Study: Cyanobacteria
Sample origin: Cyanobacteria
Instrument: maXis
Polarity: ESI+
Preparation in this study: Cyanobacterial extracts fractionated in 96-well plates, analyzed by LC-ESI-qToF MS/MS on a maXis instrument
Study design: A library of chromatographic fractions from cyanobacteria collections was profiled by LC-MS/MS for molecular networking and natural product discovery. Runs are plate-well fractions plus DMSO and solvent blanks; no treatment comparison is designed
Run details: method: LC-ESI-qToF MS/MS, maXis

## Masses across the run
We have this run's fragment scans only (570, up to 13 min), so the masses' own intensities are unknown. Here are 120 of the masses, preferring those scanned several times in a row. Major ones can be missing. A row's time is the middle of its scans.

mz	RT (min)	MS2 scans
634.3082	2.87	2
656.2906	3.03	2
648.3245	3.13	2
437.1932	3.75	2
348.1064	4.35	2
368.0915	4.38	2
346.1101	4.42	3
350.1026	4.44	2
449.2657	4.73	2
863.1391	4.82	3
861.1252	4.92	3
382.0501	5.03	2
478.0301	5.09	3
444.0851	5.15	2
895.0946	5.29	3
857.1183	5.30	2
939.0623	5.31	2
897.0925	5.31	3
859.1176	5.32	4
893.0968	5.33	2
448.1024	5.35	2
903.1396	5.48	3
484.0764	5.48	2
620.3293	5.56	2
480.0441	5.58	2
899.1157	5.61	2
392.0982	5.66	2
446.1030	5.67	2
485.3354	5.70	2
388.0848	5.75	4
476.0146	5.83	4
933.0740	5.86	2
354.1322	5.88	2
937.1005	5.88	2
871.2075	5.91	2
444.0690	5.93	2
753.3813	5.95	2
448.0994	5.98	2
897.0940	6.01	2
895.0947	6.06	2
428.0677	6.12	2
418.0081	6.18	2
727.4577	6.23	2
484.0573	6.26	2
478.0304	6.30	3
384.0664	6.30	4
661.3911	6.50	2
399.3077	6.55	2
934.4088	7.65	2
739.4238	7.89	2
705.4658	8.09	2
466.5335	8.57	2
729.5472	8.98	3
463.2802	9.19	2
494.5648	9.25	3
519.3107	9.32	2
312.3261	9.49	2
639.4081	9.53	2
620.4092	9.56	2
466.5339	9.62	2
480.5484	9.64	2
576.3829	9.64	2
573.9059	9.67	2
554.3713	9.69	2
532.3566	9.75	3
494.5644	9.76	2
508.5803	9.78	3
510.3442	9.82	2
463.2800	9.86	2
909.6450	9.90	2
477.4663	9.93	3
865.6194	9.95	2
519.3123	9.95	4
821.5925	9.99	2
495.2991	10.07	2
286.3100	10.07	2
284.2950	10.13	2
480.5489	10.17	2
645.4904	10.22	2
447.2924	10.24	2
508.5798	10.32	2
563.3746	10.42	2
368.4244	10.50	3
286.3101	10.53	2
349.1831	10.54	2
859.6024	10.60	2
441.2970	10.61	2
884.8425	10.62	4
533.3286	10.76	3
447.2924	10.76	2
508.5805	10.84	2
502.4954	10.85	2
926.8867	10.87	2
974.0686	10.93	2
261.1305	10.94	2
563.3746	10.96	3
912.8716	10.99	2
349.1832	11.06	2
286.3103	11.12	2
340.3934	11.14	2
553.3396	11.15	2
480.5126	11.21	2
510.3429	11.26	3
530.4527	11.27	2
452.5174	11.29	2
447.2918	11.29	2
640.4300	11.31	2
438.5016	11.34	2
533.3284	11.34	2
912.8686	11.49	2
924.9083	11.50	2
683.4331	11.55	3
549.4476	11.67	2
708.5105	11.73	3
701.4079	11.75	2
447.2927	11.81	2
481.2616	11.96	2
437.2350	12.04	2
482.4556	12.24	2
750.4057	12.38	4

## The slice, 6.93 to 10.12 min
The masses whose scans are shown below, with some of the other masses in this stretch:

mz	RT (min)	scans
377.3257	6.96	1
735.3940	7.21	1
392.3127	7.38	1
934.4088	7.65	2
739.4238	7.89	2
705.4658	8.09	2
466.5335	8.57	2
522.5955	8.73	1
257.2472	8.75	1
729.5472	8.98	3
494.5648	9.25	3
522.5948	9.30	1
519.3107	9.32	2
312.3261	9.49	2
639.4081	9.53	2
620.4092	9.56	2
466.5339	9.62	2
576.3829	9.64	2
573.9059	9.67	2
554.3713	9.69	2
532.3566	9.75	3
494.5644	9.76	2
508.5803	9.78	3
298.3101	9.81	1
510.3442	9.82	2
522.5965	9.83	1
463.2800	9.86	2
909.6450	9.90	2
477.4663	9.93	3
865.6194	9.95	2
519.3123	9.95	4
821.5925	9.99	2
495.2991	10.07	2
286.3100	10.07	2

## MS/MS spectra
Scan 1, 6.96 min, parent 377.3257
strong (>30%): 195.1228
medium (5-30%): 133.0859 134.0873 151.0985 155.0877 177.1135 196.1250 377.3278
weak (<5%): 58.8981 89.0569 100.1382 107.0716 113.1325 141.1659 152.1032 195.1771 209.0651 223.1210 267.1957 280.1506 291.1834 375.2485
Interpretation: [M+H]+ of C21H44O5; a weak lead is 2-[2-[2-(2-tridecoxyethoxy)ethoxy]ethoxy]ethanol, CCCCCCCCCCCCCOCCOCCOCCOCCO or something close to it. Estimated probability 0.52. Class: Organooxygen compounds.
Assigned peaks:
- 377.3278 C21H45O5+ (precursor)
- 195.1228 C8H19O5+
- 113.1325 C8H17+
- 107.0716 C4H11O3+
Candidates for C21H44O5 [M+H]+, with the chance of each:
- 2-[2-[2-(2-tridecoxyethoxy)ethoxy]ethoxy]ethanol, CCCCCCCCCCCCCOCCOCCOCCOCCO: 0.44
- not listed: 0.56

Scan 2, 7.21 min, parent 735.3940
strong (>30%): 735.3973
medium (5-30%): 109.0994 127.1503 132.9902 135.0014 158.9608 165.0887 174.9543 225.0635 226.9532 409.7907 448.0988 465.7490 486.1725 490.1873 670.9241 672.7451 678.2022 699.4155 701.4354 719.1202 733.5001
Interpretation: Best ion formula, uncertain: C38H56N4NaO9+. Another ion of the same compound would help confirm this.

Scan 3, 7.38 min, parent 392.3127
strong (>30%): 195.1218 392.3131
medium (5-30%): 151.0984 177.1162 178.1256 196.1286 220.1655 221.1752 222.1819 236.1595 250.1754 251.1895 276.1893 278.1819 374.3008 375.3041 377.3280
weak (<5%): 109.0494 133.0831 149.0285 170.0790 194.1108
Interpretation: Best ion formula, uncertain: C24H42NO3+. A better scan would help confirm this.

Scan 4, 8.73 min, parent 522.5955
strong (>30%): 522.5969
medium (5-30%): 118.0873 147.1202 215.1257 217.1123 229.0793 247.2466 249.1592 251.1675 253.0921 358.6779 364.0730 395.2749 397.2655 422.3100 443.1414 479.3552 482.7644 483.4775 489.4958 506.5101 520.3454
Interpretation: Best ion formula, uncertain: C36H76N+. A better scan would help confirm this.

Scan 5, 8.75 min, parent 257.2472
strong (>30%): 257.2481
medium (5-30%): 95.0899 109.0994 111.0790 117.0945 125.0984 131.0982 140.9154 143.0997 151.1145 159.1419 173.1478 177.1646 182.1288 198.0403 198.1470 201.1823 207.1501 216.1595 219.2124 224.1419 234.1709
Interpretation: Best ion formula, uncertain: C16H33O2+. A better scan would help confirm this.

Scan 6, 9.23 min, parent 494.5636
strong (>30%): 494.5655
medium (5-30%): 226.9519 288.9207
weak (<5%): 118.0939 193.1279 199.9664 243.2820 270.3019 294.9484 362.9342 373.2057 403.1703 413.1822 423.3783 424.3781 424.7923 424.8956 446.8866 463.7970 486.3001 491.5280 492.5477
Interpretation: Best ion formula, uncertain: C34H72N+. A better scan would help confirm this.

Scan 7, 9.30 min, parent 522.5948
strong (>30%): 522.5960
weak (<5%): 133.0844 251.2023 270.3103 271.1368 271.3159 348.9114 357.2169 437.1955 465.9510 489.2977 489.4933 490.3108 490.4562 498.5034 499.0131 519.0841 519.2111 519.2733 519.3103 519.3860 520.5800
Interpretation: Best ion formula, uncertain: C36H76N+. A better scan would help confirm this.

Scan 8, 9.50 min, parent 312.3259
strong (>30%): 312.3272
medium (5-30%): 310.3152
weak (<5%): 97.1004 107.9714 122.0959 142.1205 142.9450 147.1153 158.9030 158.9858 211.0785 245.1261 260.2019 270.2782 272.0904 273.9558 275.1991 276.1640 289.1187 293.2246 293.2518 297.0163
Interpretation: Best ion formula, uncertain: C20H42NO+. A better scan would help confirm this.

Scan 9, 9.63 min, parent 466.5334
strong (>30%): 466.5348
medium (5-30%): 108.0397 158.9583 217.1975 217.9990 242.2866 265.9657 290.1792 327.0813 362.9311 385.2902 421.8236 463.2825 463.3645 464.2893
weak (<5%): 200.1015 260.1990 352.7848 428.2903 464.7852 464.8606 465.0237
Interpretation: Best ion formula, uncertain: C32H68N+. A better scan would help confirm this.

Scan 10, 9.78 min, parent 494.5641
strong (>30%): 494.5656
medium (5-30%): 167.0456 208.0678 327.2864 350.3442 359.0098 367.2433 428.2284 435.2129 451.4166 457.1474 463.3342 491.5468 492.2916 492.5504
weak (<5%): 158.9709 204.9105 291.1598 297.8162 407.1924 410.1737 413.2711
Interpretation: Best ion formula, uncertain: C34H72N+. A better scan would help confirm this.

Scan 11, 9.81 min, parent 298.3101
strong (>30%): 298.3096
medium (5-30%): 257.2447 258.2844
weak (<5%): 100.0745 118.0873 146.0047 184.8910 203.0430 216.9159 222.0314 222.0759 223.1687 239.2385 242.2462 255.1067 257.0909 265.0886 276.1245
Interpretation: Best ion formula, uncertain: C19H40NO+. A better scan would help confirm this.

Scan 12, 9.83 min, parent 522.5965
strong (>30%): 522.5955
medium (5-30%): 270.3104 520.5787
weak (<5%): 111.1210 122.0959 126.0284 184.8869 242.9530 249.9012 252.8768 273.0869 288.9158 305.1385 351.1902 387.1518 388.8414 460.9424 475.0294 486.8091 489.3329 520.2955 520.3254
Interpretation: Best ion formula, uncertain: C36H76N+.

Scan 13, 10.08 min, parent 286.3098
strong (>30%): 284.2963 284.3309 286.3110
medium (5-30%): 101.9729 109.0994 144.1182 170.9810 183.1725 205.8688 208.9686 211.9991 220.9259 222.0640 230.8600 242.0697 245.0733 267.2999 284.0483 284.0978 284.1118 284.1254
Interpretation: Best ion formula, uncertain: C18H40NO+. A better scan would help confirm this.

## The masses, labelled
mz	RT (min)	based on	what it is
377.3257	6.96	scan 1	tentatively 2-[2-[2-(2-tridecoxyethoxy)ethoxy]ethoxy]ethanol or an isomer, C21H44O5 [M+H]+, usually a lab contaminant
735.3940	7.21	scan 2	tentatively C38H56N4NaO9+
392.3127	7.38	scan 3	tentatively C24H42NO3+
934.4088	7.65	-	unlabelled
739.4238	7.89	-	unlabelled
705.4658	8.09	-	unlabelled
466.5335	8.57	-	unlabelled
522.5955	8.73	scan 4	tentatively C36H76N+
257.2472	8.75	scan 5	tentatively C16H33O2+
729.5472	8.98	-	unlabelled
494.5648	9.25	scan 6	tentatively C34H72N+
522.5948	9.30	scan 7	tentatively C36H76N+
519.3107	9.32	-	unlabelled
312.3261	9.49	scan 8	tentatively C20H42NO+
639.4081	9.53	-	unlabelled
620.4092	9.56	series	probably a PEG-type polymer or detergent, one of a series with steps of C2H4O
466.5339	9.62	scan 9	tentatively C32H68N+
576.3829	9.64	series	probably a PEG-type polymer or detergent, one of a series with steps of C2H4O
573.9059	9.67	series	probably a PEG-type polymer or detergent, one of a series with steps of C2H4O
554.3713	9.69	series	probably a PEG-type polymer or detergent, one of a series with steps of C2H4O
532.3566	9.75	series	probably a PEG-type polymer or detergent, one of a series with steps of C2H4O
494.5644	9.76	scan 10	tentatively C34H72N+
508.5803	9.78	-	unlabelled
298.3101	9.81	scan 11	tentatively C19H40NO+
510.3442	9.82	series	probably a PEG-type polymer or detergent, one of a series with steps of C2H4O
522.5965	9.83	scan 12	tentatively C36H76N+
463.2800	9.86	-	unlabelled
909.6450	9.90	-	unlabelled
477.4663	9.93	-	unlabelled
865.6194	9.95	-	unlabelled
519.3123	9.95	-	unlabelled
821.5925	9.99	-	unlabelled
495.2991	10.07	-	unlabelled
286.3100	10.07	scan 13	tentatively C18H40NO+